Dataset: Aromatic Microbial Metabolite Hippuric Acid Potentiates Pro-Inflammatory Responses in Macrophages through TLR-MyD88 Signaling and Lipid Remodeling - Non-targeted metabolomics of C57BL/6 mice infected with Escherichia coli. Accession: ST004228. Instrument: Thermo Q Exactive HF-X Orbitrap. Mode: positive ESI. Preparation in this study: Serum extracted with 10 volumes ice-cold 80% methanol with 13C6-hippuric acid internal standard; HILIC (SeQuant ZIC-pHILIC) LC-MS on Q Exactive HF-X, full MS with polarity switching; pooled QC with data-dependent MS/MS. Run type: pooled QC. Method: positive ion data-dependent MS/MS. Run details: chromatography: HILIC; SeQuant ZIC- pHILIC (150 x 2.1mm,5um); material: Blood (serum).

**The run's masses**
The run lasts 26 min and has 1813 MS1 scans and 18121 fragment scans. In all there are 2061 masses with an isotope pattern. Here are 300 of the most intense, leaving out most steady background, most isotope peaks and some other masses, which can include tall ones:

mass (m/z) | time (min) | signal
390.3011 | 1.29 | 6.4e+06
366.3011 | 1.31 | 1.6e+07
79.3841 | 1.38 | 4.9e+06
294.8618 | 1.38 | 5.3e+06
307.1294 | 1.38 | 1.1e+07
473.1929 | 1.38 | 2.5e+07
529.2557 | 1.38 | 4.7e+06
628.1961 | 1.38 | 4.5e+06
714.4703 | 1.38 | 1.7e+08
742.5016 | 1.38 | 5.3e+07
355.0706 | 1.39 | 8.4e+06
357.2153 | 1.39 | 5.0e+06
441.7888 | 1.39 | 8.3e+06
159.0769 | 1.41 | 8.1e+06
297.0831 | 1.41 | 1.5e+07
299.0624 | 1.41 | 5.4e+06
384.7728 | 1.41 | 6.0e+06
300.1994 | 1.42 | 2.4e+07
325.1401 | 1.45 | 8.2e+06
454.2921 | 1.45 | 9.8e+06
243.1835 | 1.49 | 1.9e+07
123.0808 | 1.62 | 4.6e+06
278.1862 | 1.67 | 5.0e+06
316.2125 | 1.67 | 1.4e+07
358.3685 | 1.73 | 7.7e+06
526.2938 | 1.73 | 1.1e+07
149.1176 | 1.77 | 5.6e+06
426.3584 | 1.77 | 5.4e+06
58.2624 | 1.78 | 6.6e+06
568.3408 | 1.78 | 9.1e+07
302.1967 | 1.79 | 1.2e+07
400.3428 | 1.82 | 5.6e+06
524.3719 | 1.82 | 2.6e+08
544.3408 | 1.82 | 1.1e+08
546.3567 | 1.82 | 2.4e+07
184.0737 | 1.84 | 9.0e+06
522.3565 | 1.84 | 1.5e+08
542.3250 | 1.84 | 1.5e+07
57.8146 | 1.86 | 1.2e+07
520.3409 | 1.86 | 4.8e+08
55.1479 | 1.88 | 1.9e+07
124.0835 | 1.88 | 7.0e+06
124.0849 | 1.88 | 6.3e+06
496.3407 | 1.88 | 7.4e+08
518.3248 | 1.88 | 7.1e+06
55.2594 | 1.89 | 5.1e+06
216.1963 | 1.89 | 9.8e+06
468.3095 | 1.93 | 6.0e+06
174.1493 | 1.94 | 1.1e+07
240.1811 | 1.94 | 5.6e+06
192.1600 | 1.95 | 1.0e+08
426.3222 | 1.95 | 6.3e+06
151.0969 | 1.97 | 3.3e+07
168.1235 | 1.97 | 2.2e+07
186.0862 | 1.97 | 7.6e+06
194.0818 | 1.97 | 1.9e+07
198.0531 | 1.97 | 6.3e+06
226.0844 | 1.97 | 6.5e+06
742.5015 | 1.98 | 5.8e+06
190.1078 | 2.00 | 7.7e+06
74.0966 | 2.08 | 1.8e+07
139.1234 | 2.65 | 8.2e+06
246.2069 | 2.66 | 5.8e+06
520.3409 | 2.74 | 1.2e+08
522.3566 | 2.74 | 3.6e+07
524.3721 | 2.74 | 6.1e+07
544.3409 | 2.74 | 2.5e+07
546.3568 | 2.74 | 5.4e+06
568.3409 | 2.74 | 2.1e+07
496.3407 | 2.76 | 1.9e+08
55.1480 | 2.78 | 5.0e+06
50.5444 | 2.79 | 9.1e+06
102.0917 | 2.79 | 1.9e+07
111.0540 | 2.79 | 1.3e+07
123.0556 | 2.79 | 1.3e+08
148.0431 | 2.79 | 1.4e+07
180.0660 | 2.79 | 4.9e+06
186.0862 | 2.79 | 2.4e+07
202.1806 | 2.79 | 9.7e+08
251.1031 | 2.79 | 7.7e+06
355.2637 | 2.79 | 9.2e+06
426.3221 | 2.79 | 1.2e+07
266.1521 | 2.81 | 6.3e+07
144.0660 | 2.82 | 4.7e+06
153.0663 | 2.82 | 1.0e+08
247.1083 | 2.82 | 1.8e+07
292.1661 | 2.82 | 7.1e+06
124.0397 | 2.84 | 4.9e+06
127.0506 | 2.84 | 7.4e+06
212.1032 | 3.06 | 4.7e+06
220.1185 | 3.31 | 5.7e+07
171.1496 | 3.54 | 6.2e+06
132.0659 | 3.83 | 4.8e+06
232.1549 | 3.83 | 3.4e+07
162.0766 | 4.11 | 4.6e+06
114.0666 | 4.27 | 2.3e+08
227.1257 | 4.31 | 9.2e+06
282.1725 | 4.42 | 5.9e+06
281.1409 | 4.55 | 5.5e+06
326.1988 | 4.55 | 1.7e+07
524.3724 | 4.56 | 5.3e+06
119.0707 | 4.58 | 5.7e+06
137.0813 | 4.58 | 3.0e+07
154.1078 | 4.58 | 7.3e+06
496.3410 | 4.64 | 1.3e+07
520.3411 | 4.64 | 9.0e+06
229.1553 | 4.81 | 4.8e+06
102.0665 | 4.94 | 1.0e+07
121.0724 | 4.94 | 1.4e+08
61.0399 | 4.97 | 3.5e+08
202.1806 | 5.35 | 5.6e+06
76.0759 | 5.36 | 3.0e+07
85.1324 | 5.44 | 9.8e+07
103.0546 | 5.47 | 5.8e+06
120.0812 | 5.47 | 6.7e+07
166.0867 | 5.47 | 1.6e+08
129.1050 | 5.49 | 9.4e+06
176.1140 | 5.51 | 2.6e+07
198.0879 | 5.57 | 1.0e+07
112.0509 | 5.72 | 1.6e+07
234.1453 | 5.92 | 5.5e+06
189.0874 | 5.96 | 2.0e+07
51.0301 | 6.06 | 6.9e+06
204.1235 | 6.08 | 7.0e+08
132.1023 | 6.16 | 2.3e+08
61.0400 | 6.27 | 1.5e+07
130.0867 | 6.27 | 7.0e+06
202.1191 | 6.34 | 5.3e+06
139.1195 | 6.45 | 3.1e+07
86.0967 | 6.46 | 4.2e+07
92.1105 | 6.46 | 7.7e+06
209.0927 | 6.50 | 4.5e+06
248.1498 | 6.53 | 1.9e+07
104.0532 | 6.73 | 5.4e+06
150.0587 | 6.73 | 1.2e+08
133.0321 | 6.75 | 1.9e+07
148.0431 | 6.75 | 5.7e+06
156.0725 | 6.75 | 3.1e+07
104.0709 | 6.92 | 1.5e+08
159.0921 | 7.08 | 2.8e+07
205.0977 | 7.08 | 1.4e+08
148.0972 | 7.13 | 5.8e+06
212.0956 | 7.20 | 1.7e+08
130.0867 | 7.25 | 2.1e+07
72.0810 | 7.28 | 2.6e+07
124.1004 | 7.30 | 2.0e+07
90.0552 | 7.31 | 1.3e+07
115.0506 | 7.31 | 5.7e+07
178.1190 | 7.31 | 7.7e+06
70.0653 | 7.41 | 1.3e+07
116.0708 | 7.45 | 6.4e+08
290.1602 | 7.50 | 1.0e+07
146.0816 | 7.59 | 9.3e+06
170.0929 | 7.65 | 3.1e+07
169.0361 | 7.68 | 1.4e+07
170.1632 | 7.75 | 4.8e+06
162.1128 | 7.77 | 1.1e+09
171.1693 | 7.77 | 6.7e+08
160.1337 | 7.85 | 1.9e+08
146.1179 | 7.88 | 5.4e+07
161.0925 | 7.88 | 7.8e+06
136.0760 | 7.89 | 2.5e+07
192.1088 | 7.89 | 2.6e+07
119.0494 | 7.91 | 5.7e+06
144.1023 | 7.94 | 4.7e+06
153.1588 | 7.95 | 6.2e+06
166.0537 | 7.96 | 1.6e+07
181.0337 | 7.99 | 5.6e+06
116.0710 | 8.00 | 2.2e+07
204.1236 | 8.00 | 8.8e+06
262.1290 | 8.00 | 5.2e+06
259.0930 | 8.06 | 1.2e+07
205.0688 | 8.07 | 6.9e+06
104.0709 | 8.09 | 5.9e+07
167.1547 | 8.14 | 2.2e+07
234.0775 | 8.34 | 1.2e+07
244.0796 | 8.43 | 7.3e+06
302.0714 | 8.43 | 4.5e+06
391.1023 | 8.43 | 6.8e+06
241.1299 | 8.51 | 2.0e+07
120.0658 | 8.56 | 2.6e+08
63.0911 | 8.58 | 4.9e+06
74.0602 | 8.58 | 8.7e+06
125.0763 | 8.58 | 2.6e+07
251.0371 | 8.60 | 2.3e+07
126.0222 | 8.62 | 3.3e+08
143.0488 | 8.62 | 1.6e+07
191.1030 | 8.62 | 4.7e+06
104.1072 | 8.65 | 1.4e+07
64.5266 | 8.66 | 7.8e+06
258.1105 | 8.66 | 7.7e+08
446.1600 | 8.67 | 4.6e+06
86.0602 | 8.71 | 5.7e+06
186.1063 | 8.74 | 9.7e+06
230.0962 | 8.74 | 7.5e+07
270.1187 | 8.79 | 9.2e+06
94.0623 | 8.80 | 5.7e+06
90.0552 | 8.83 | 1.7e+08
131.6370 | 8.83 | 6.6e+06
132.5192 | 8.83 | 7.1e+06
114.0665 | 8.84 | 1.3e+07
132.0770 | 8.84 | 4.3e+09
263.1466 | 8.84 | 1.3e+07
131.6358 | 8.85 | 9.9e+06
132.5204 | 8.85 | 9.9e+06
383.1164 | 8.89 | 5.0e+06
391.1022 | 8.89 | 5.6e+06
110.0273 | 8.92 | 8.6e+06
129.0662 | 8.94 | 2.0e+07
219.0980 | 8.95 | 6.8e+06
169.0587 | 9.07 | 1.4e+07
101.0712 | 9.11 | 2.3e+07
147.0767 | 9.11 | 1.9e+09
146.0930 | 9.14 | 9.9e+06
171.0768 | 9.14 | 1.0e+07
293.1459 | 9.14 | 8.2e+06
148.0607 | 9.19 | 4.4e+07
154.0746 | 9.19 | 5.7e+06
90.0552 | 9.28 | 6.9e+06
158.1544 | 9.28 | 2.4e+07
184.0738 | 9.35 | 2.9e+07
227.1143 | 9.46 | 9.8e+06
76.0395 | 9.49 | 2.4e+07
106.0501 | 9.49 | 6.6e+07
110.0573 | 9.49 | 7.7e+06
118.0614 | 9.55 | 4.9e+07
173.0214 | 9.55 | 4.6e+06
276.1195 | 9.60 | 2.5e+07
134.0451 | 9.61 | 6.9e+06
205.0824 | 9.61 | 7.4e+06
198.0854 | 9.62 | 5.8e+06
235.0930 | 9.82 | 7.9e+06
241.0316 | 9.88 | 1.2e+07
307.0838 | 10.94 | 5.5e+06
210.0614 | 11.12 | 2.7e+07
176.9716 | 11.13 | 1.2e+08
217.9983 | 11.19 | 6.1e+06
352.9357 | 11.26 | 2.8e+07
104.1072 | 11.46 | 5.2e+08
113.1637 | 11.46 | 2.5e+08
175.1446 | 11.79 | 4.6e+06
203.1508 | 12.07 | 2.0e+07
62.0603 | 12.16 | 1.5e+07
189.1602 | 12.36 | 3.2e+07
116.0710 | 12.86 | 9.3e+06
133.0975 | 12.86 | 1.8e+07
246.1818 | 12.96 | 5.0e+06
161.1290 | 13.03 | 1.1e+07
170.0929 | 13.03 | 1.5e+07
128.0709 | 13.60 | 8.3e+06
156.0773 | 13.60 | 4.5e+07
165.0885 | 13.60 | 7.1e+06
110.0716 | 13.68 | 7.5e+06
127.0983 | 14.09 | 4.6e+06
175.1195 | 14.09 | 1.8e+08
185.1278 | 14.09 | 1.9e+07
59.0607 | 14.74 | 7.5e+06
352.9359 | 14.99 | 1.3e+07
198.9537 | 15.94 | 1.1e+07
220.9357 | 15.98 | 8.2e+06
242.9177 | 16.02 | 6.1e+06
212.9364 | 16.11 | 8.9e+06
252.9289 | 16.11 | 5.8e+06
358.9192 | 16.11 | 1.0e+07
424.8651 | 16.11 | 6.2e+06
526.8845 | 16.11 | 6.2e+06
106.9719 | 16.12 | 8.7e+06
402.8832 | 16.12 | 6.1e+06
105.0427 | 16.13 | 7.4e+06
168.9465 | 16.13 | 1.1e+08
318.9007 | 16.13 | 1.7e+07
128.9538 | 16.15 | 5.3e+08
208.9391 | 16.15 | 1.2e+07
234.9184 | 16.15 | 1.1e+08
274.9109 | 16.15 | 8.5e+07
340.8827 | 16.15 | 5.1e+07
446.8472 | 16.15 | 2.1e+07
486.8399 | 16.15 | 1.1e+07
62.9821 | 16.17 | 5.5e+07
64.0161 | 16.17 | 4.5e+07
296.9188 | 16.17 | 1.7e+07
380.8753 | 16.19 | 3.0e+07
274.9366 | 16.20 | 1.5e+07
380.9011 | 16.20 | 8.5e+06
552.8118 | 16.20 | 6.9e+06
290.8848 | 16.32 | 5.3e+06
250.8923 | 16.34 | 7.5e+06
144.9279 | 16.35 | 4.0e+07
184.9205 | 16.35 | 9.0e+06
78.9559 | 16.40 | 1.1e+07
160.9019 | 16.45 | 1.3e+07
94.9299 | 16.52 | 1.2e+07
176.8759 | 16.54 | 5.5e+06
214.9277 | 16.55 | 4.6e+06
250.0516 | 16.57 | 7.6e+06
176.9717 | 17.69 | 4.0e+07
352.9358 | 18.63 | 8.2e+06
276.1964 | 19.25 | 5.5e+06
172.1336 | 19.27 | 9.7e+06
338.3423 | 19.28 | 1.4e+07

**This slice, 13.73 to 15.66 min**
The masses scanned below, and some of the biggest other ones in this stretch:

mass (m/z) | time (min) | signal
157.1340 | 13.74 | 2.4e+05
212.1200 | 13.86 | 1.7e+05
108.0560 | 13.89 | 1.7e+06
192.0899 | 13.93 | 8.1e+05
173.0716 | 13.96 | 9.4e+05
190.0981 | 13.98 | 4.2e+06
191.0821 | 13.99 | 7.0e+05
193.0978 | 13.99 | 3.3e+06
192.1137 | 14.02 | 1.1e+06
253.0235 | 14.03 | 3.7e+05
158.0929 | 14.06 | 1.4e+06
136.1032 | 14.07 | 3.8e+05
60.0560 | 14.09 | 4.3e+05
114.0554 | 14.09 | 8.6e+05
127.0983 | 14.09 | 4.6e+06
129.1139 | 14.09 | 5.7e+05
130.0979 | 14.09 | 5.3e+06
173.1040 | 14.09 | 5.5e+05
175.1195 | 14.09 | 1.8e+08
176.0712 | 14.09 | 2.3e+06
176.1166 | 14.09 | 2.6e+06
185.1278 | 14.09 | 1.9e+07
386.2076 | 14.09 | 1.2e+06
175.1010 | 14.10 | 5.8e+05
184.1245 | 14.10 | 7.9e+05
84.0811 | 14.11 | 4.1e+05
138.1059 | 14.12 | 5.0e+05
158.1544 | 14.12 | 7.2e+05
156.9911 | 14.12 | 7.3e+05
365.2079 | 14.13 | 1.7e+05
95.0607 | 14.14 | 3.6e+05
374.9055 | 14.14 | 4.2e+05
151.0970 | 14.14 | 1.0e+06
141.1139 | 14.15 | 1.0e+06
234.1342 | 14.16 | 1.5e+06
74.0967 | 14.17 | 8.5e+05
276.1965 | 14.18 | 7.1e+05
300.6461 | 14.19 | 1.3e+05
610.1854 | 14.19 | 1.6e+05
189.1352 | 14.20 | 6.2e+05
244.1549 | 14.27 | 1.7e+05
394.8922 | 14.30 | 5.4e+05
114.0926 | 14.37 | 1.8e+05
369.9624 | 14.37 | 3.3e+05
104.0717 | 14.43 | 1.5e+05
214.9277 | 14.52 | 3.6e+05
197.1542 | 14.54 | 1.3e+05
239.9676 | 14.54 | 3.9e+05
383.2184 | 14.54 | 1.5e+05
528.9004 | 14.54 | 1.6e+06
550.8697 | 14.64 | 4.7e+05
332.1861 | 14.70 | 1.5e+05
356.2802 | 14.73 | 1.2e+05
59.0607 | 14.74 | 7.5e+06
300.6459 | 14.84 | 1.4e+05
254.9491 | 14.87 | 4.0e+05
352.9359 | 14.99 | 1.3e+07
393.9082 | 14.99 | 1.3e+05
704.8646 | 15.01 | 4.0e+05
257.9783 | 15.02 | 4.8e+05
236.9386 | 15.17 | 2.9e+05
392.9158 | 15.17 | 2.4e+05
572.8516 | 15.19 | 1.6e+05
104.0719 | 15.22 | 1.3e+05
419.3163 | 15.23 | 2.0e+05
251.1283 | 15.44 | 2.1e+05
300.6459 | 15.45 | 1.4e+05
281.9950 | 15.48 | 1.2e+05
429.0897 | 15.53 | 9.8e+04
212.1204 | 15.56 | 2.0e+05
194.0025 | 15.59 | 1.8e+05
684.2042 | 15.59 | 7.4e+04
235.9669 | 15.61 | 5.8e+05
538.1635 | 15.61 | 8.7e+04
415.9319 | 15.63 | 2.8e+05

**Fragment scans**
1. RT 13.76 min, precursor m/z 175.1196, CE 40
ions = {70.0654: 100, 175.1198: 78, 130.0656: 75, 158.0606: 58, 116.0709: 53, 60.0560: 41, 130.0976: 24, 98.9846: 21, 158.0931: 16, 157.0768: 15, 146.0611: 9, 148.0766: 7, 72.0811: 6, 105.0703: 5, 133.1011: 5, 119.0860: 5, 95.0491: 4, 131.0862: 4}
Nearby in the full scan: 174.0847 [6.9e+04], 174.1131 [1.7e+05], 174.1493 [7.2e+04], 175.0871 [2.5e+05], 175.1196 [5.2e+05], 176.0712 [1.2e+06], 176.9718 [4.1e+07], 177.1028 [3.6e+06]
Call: [M+H]+ of C6H14N4O2, probably Arginine, NC(N)=NCCCC(N)C(=O)O. Likely class: Carboxylic acids and derivatives.
Ranked candidates for C6H14N4O2 [M+H]+:
- Arginine, NC(N)=NCCCC(N)C(=O)O (0.84)
- something else (0.16)
Peak formulas, by exact mass:
- 70.0654 C4H8N+ (C2H7N3O2 lost)
- 72.0811 C4H10N+ (C2H5N3O2 lost)
- 116.0709 C5H10NO2+ (CH5N3 lost)
- 130.0976 C5H12N3O+ (CH3NO lost)
- 158.0931 C6H12N3O2+ (NH3 lost)
- 175.1198 C6H15N4O2+ (precursor)

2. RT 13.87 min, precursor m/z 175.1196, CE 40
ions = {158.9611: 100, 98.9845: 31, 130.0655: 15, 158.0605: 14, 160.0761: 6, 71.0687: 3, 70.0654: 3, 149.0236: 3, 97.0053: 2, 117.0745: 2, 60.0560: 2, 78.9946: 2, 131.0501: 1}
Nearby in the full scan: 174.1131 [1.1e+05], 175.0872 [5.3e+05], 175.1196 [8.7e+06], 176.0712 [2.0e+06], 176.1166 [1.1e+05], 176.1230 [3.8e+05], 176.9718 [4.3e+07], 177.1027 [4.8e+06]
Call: Composition C6H15N4O2+; not identified further. A better scan would help confirm this. Some main peaks are unassigned, so the spectrum may be mixed.

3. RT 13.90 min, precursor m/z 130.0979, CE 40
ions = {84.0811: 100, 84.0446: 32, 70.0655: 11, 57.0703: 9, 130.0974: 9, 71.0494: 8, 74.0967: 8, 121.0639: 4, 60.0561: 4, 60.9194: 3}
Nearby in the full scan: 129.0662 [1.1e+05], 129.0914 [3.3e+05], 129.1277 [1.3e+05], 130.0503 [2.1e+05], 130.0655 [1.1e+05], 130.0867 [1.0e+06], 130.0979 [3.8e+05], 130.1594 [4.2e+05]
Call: Ion C5H12N3O+, likely [M+H]+ of C5H11N3O; structure open. The spectrum may be mixed.

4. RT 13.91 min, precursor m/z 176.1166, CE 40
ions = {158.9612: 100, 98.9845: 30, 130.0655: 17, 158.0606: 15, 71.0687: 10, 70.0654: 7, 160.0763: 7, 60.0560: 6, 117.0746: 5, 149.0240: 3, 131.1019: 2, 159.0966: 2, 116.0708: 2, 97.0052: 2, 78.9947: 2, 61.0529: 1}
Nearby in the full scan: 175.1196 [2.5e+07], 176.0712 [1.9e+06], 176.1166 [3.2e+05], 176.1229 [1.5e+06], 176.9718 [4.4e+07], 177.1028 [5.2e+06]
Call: Fragments with one fitting formula: 130.0655 C9H8N+, 70.0654 C4H8N+. Possible markers: 130.0655 (indole methylene). The spectrum may be mixed.

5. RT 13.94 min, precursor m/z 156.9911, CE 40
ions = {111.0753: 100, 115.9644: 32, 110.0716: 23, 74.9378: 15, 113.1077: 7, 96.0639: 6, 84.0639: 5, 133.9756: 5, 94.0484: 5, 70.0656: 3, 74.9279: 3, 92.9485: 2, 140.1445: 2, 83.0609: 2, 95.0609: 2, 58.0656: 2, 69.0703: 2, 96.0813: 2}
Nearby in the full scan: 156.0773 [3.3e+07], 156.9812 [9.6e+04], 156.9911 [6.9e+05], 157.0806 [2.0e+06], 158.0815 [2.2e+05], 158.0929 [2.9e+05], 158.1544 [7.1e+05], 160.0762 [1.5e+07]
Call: No confident match or formula. The spectrum may be mixed.

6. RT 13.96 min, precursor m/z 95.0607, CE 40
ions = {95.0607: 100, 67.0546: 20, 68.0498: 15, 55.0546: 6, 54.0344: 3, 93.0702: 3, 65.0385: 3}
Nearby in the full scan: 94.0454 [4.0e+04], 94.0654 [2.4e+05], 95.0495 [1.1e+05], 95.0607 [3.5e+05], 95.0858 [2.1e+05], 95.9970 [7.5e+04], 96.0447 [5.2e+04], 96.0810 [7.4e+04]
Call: Composition C5H7N2+; not identified further.

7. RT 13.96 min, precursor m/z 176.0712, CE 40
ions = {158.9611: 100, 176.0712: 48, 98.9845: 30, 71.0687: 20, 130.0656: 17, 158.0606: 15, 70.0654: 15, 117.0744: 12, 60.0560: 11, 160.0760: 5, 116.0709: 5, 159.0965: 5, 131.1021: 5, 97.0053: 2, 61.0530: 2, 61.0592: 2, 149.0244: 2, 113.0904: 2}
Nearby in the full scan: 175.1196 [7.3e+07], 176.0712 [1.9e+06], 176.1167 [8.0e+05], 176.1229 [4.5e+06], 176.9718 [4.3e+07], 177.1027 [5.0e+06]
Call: Tentative composition C10H10NO2+. The call may need more than this one scan. Some main peaks are unassigned, so the spectrum may be mixed. The spectrum may be mixed.

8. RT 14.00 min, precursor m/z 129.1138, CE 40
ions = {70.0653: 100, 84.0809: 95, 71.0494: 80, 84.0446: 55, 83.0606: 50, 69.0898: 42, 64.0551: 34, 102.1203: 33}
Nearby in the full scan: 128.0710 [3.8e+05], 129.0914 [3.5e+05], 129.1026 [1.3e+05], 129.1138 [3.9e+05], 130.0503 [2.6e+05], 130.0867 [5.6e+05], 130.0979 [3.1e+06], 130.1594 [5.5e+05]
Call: Tentative composition C5H13N4+. The spectrum may be mixed.

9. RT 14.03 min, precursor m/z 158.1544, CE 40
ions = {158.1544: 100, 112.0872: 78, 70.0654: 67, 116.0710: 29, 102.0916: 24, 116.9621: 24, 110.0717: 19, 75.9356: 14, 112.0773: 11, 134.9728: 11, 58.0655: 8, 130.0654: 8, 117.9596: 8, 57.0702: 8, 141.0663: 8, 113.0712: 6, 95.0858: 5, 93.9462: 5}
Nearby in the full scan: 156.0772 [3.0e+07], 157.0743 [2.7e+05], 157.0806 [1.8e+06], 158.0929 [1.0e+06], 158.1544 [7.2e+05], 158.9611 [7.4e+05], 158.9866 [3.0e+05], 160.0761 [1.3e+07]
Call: Tentative composition C9H20NO+. The call may need more than this one scan. The spectrum may be mixed.

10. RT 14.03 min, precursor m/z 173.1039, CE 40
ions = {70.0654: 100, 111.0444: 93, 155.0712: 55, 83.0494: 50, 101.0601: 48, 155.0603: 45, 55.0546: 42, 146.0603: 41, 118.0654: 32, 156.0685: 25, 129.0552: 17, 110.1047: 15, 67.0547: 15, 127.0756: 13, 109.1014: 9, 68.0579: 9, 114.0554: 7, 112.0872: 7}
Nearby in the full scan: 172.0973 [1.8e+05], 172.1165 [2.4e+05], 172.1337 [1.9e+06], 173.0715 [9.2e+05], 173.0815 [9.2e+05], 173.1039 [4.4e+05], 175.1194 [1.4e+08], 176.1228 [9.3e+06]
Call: Tentative composition C6H13N4O2+. This ion alone may not settle the call. The spectrum may be mixed.

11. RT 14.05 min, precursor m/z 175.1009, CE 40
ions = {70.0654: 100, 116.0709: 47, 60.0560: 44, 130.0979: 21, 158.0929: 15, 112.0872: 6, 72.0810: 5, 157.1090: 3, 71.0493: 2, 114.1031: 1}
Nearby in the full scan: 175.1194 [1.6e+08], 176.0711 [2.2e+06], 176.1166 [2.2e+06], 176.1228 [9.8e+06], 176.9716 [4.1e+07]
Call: Fragments with one fitting formula: 112.0872 C5H10N3+, 72.0810 C4H10N+, 70.0654 C4H8N+. Possible markers: 70.0654 (proline immonium). The spectrum may be mixed.

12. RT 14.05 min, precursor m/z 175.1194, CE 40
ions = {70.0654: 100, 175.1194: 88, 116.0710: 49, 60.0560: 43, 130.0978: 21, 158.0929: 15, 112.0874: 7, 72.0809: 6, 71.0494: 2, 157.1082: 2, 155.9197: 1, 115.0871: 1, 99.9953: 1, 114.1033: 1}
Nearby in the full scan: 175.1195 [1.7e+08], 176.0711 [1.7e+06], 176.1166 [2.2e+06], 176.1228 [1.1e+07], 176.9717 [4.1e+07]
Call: Level 2: Arginine | C6H14N4O2 | [M+H]+ | N=C(N)NCCCC(N)C(=O)O. Belongs to Carboxylic acids and derivatives.
Peak formulas, by exact mass:
- 70.0654 C4H8N+ (C2H7N3O2 lost)
- 71.0494 C4H7O+ (C2H8N4O lost)
- 72.0809 C4H10N+ (C2H5N3O2 lost)
- 112.0874 C5H10N3+ (CH5NO2 lost)
- 114.1033 C5H12N3+ (CH3NO2 lost)
- 115.0871 C5H11N2O+ (CH4N2O lost)
- 116.0710 C5H10NO2+ (CH5N3 lost)
- 130.0978 C5H12N3O+ (CH3NO lost)
- 157.1082 C6H13N4O+ (H2O lost)
- 158.0929 C6H12N3O2+ (NH3 lost)
- 175.1194 C6H15N4O2+ (precursor)

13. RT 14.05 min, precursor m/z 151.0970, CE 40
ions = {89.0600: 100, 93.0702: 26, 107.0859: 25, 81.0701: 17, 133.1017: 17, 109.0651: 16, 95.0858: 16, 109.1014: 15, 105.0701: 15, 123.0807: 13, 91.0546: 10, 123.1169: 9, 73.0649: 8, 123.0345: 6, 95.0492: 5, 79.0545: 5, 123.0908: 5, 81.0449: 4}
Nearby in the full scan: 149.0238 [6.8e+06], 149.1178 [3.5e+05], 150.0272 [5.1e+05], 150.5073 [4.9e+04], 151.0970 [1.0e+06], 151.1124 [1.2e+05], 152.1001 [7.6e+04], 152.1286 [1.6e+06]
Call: Ion C6H15O4+, likely [M+H]+ of C6H14O4; structure open.

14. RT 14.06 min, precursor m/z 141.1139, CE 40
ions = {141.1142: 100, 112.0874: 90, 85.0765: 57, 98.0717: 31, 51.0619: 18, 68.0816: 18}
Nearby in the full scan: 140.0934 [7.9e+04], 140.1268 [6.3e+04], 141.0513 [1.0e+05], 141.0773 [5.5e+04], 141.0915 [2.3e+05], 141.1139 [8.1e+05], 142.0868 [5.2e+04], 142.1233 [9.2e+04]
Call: Ion C6H13N4+, likely [M+H]+ of C6H12N4; structure open.
Ranked candidates for C6H12N4 [M+H]+:
- 1,3,5,7-tetrazatricyclo[5.1.1.13,5]decane, C1N2CN1CN1CN(C1)C2 (0.43)
- Methenamine, C1N2CN3CN1CN(C2)C3 (0.38)
- 1,3,5-triazatricyclo[3.3.1.03,7]nonan-7-amine, NC12CN3CN(CN1C3)C2 (0.03)
- something else (0.16)
Peak formulas, by exact mass:
- 85.0765 C4H9N2+ (C2H4N2 lost)
- 98.0717 C4H8N3+ (C2H5N lost)
- 112.0874 C5H10N3+ (CH3N lost)
- 141.1142 C6H13N4+ (precursor)

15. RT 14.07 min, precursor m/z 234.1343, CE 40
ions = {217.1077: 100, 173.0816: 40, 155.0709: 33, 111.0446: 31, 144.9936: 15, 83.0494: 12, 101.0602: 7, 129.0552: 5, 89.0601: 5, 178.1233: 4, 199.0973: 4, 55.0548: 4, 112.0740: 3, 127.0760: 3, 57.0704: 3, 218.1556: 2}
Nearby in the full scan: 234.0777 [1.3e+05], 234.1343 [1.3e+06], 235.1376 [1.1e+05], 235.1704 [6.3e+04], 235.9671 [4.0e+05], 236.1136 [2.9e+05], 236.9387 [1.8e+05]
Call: Composition C10H20NO5+; not identified further.
Peak formulas, by exact mass:
- 83.0494 C5H7O+ (C5H13NO4 lost)
- 89.0601 C4H9O2+ (C6H11NO3 lost)
- 101.0602 C5H9O2+ (C5H11NO3 lost)
- 111.0446 C6H7O2+
- 129.0552 C6H9O3+ (C4H11NO2 lost)
- 155.0709 C8H11O3+
- 173.0816 C8H13O4+ (C2H7NO lost)
- 199.0973 C10H15O4+ (H2O + NH3 lost)
- 217.1077 C10H17O5+ (NH3 lost)

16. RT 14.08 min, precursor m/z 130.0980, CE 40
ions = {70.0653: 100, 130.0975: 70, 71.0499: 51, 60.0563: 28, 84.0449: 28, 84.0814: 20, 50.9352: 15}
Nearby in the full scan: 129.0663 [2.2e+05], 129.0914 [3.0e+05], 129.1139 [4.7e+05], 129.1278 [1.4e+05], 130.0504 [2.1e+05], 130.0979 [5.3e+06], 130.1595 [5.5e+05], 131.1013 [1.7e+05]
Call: Appears at about the same time as scan 12, whose fragments include this mass, so it may be a piece formed before the scan. Without that clue: Composition C5H12N3O+; not identified further. May be an in-source fragment.
Peak formulas, by exact mass:
- 70.0653 C4H8N+ (CH4N2O lost)
- 71.0499 C4H7O+ (CH5N3 lost)
- 84.0449 C4H6NO+ (CH6N2 lost)
- 130.0975 C5H12N3O+ (precursor)

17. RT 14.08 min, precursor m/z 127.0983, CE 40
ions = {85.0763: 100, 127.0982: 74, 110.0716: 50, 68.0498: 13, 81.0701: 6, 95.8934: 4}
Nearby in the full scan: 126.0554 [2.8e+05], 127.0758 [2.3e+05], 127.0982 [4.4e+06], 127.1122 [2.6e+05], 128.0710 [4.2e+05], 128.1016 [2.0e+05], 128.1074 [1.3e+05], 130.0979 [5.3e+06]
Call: Ion C5H11N4+, likely [M+H]+ of C5H10N4; structure open. Likely class: Organonitrogen compounds.
Ranked candidates for C5H10N4 [M+H]+:
- 2-(3-cyanopropyl)guanidine, N#CCCCN=C(N)N (0.49)
- 5,6-dihydro-1H-pyridazine-2-carboximidamide, N=C(N)N1C=CCCN1 (0.04)
- something else (0.47)
Peak formulas, by exact mass:
- 68.0498 C4H6N+ (CH5N3 lost)
- 85.0763 C4H9N2+ (CH2N2 lost)
- 110.0716 C5H8N3+ (NH3 lost)
- 127.0982 C5H11N4+ (precursor)

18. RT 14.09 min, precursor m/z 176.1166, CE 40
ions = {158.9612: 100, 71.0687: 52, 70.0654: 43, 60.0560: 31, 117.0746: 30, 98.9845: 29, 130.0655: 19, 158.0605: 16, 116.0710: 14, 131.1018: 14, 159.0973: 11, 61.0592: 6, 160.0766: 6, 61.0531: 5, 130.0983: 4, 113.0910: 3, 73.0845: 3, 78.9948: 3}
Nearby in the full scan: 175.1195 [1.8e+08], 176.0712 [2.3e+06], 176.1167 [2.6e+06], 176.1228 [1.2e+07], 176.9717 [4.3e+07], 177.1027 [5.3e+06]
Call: Fragments with one fitting formula: 130.0655 C9H8N+, 116.0710 C5H10NO2+, 70.0654 C4H8N+. Possible markers: 130.0655 (indole methylene), 70.0654 (proline immonium). The spectrum may be mixed.

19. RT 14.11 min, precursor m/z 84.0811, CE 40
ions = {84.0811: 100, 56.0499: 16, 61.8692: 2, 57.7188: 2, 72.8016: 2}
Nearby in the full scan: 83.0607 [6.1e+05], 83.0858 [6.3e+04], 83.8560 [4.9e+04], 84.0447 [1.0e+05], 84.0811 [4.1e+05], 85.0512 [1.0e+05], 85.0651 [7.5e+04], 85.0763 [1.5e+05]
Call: Ion C5H10N+, likely [M+H]+ of C5H9N; structure open. A better scan would help confirm this.
Ranked candidates for C5H9N [M+H]+:
- Pentanenitrile, CCCCC#N (0.37)
- 2-methyl-1-azabicyclo[1.1.1]pentane, CC1C2CN1C2 (0.11)
- 2-Methylbutyronitrile, CCC(C)C#N (0.08)
- something else (0.44)
Peak formulas, by exact mass:
- 56.0499 C3H6N+ (C2H4 lost)
- 84.0811 C5H10N+ (precursor)

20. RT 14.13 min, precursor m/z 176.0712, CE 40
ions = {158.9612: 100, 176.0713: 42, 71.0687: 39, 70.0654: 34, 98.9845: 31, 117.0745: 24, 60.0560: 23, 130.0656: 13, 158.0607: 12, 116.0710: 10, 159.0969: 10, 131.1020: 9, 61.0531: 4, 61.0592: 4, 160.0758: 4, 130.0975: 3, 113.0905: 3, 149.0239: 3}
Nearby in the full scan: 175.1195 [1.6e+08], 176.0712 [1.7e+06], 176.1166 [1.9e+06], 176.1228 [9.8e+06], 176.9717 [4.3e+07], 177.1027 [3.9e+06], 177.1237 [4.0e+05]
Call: Tentative composition C10H10NO2+. The call may need more than this one scan. Some main peaks are unassigned, so the spectrum may be mixed. The spectrum may be mixed.

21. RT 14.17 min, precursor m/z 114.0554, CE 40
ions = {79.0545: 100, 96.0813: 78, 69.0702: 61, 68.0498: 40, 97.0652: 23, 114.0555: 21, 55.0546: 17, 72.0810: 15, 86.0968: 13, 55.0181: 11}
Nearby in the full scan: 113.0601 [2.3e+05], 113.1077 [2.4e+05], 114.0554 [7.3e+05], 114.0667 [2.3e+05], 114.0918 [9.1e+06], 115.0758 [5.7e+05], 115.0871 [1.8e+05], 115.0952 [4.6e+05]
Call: Ion C5H8NO2+, likely [M+H]+ of C5H7NO2; structure open. The spectrum may be mixed.

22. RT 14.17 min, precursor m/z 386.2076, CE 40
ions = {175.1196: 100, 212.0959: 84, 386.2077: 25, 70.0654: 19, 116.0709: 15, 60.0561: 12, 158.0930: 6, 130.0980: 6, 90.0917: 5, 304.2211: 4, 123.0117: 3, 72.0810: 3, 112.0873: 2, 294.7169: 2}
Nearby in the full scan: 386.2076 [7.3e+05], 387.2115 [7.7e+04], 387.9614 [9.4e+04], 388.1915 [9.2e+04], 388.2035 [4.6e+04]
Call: Fragments with one fitting formula: 158.0930 C6H12N3O2+, 130.0980 C5H12N3O+, 116.0709 C5H10NO2+, 70.0654 C4H8N+. Possible markers: 70.0654 (proline immonium).

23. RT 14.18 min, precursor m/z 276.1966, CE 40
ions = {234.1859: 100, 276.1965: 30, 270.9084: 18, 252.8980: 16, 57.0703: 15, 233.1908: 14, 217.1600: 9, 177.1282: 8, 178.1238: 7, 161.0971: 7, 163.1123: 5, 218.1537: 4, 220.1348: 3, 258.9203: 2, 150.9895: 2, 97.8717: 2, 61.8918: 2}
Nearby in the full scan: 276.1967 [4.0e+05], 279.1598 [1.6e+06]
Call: Composition C17H26NO2+; not identified further.
Ranked candidates for C17H25NO2 [M+H]+:
- CC(C)(C)c1cc(C2CC(=O)N2)cc(C(C)(C)C)c1O (in silico) (0.10)
- 3-(3,5-ditert-butyl-2-hydroxyphenyl)prop-2-enamide, CC(C)(C)c1cc(C=CC(N)=O)c(O)c(C(C)(C)C)c1 (0.03)
- something else (0.87)
Peak formulas, by exact mass:
- 57.0703 C4H9+
- 161.0971 C11H13O+ (C6H13NO lost)
- 163.1123 C11H15O+ (C6H11NO lost)
- 177.1282 C12H17O+ (C5H9NO lost)
- 178.1238 C11H16NO+ (C6H10O lost)
- 217.1600 C15H21O+ (C2H5NO lost)
- 218.1537 C14H20NO+ (C3H6O lost)
- 233.1908 C16H25O+ (HNCO lost)
- 234.1859 C15H24NO+ (C2H2O lost)
- 276.1965 C17H26NO2+ (precursor)

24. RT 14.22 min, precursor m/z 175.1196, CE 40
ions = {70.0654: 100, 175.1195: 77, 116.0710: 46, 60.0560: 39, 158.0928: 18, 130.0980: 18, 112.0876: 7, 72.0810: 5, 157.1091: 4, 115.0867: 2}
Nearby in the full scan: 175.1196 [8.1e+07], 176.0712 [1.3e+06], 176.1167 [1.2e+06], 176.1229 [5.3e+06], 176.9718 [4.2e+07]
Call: Level 2: Arginine | C6H14N4O2 | [M+H]+ | N=C(N)NCCCC(N)C(=O)O. Belongs to Organic acids and derivatives > Carboxylic acids and derivatives.
Peak formulas, by exact mass:
- 70.0654 C4H8N+ (C2H7N3O2 lost)
- 72.0810 C4H10N+ (C2H5N3O2 lost)
- 112.0876 C5H10N3+ (CH5NO2 lost)
- 115.0867 C5H11N2O+ (CH4N2O lost)
- 116.0710 C5H10NO2+ (CH5N3 lost)
- 130.0980 C5H12N3O+ (CH3NO lost)
- 157.1091 C6H13N4O+ (H2O lost)
- 158.0928 C6H12N3O2+ (NH3 lost)
- 175.1195 C6H15N4O2+ (precursor)

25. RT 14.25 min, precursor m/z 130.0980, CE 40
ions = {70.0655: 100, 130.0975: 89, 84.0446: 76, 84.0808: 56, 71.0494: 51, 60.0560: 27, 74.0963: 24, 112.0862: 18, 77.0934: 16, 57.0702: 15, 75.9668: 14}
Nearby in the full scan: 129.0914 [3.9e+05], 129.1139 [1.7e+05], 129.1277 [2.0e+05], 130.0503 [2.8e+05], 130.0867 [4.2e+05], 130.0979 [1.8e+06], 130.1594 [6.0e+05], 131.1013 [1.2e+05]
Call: Elutes with scan 12, which has this ion among its fragments, so it may be a piece formed before the scan. From this scan alone: Composition C5H12N3O+; not identified further. May be an in-source fragment.
Peak formulas, by exact mass:
- 57.0702 C4H9+ (CH3N3O lost)
- 70.0655 C4H8N+ (CH4N2O lost)
- 71.0494 C4H7O+ (CH5N3 lost)
- 74.0963 C4H12N+ (CN2O lost)
- 84.0446 C4H6NO+ (CH6N2 lost)
- 130.0975 C5H12N3O+ (precursor)

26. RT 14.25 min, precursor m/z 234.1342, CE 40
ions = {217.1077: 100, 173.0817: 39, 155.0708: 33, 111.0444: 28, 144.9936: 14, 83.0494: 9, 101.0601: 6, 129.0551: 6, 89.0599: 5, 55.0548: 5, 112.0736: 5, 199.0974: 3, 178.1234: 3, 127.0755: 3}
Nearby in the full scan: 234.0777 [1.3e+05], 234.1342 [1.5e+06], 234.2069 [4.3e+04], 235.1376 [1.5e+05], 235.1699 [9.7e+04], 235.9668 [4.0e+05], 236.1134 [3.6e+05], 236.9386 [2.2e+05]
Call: Composition C10H20NO5+; not identified further.
Peak formulas, by exact mass:
- 55.0548 C4H7+ (C6H13NO5 lost)
- 83.0494 C5H7O+ (C5H13NO4 lost)
- 89.0599 C4H9O2+ (C6H11NO3 lost)
- 101.0601 C5H9O2+ (C5H11NO3 lost)
- 111.0444 C6H7O2+
- 129.0551 C6H9O3+ (C4H11NO2 lost)
- 155.0708 C8H11O3+
- 173.0817 C8H13O4+ (C2H7NO lost)
- 217.1077 C10H17O5+ (NH3 lost)

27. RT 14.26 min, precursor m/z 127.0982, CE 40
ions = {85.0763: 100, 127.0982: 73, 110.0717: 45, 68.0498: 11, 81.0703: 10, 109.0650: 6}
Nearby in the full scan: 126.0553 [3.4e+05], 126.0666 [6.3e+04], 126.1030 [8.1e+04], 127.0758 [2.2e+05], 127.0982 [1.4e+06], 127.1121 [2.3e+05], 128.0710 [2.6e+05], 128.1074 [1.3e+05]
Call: Ion C5H11N4+, likely [M+H]+ of C5H10N4; structure open. Likely class: Organonitrogen compounds.
Ranked candidates for C5H10N4 [M+H]+:
- 2-(3-cyanopropyl)guanidine, N#CCCCN=C(N)N (0.49)
- 5,6-dihydro-1H-pyridazine-2-carboximidamide, N=C(N)N1C=CCCN1 (0.04)
- something else (0.47)
Peak formulas, by exact mass:
- 68.0498 C4H6N+ (CH5N3 lost)
- 85.0763 C4H9N2+ (CH2N2 lost)
- 110.0717 C5H8N3+ (NH3 lost)
- 127.0982 C5H11N4+ (precursor)

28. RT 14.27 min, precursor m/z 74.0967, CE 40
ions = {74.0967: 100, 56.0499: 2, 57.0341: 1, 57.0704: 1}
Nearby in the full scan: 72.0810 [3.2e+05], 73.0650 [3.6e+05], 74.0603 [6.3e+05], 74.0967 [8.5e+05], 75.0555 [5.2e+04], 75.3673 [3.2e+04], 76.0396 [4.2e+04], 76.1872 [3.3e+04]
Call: Tentative composition C4H12N+.

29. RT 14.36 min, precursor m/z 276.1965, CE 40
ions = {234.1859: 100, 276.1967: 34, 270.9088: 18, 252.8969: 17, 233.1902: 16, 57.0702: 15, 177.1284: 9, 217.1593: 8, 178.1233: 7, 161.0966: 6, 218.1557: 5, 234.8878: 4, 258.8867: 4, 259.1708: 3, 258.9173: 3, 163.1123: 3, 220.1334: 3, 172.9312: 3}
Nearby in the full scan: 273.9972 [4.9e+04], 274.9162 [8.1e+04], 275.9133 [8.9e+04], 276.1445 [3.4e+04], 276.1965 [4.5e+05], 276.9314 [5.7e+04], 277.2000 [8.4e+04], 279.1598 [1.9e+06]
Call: Composition C17H26NO2+; not identified further.
Ranked candidates for C17H25NO2 [M+H]+:
- CC(C)(C)c1cc(C2CC(=O)N2)cc(C(C)(C)C)c1O (in silico) (0.10)
- 3-(3,5-ditert-butyl-2-hydroxyphenyl)prop-2-enamide, CC(C)(C)c1cc(C=CC(N)=O)c(O)c(C(C)(C)C)c1 (0.03)
- something else (0.87)
Peak formulas, by exact mass:
- 57.0702 C4H9+
- 161.0966 C11H13O+ (C6H13NO lost)
- 177.1284 C12H17O+ (C5H9NO lost)
- 178.1233 C11H16NO+ (C6H10O lost)
- 217.1593 C15H21O+ (C2H5NO lost)
- 233.1902 C16H25O+ (HNCO lost)
- 234.1859 C15H24NO+ (C2H2O lost)
- 276.1967 C17H26NO2+ (precursor)

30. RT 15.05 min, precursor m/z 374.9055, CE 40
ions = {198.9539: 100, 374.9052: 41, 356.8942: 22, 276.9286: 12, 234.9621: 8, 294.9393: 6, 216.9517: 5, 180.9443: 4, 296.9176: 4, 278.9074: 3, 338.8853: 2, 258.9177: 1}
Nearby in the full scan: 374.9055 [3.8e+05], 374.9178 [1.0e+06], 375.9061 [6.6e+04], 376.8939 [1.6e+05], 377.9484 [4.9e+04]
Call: Likely inorganic or metal-containing ion. The spectrum may be mixed.

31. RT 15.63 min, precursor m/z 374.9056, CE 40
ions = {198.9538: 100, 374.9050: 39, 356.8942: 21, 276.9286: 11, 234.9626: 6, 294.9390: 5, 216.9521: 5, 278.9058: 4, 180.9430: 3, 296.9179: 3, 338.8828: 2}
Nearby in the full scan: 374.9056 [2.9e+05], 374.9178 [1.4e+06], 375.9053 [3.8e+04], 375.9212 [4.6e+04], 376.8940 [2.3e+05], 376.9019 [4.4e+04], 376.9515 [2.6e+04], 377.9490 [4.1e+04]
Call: Likely inorganic or metal-containing ion. The spectrum may be mixed.

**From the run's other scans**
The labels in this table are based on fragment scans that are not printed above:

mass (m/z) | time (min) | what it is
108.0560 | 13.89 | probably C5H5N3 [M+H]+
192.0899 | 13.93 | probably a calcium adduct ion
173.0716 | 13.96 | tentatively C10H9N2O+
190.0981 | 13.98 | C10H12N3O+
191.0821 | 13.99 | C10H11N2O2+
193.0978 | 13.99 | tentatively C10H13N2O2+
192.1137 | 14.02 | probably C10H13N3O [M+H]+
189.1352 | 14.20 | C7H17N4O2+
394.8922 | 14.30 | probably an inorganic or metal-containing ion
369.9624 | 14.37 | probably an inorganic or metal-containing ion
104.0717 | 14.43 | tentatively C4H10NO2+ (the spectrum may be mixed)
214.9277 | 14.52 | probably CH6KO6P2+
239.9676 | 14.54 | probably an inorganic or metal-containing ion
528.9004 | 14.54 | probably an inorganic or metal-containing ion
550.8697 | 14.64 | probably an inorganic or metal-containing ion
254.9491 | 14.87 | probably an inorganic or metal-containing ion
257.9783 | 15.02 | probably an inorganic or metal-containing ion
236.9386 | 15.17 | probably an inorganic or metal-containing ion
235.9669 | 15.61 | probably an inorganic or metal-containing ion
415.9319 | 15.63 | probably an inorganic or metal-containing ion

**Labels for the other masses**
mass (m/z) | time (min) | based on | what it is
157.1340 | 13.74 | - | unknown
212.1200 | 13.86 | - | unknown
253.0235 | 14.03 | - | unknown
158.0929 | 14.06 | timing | probably [M+H-NH3]+ of the molecule that gives 175.1195 (likely Arginine)
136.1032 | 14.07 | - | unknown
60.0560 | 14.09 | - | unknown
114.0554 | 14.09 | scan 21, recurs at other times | probably C5H7NO2 [M+H]+ (the spectrum may be mixed) (perhaps background, or a peak's tail)
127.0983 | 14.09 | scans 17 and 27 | probably C5H10N4 [M+H]+
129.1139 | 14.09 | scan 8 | tentatively C5H13N4+ (the spectrum may be mixed)
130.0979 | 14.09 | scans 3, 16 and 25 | probably C5H11N3O [M+H]+ (the spectrum may be mixed)
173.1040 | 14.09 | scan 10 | tentatively C6H13N4O2+ (the spectrum may be mixed)
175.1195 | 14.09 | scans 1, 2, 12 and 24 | likely Arginine, C6H14N4O2 [M+H]+
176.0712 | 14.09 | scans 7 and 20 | tentatively C10H10NO2+ (the spectrum may be mixed)
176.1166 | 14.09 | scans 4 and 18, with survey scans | probably an isotope peak of 175.1195
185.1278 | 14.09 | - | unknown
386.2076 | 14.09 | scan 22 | unknown
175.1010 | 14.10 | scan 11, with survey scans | probably an isotope peak of 173.1040
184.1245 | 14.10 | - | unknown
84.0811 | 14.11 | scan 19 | probably C5H9N [M+H]+
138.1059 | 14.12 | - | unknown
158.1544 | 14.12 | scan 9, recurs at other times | tentatively C9H20NO+ (the spectrum may be mixed) (perhaps background, or a peak's tail)
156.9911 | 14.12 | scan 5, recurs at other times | unknown (perhaps background, or a peak's tail)
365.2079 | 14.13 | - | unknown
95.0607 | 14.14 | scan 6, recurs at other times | probably C5H7N2+ (perhaps background, or a peak's tail)
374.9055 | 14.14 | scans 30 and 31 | probably an inorganic or metal-containing ion
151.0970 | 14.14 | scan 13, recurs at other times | probably C6H14O4 [M+H]+ (perhaps background, or a peak's tail)
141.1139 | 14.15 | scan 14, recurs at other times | probably C6H12N4 [M+H]+ (perhaps background, or a peak's tail)
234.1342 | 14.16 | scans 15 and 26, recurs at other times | C10H20NO5+ (perhaps background, or a peak's tail)
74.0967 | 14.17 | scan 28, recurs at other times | tentatively C4H12N+ (perhaps background, or a peak's tail)
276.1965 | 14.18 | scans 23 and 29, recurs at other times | C17H26NO2+ (perhaps background, or a peak's tail)
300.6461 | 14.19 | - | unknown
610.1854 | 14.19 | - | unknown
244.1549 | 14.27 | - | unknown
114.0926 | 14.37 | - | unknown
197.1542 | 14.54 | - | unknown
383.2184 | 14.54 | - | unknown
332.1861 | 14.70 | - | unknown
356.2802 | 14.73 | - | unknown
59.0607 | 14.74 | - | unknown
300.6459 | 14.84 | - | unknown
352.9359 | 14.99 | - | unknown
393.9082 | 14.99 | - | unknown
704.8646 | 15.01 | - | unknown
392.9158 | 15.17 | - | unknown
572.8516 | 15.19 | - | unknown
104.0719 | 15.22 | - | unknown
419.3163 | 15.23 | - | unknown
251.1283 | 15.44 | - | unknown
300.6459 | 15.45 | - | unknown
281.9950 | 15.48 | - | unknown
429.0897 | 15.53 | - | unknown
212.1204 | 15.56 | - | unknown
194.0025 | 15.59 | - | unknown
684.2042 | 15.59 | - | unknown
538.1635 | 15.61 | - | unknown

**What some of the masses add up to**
- At 14.09 min, 2 masses probably come from one molecule, likely Arginine (C6H14N4O2): 175.1195 [M+H]+ and 158.0929 [M+H-NH3]+.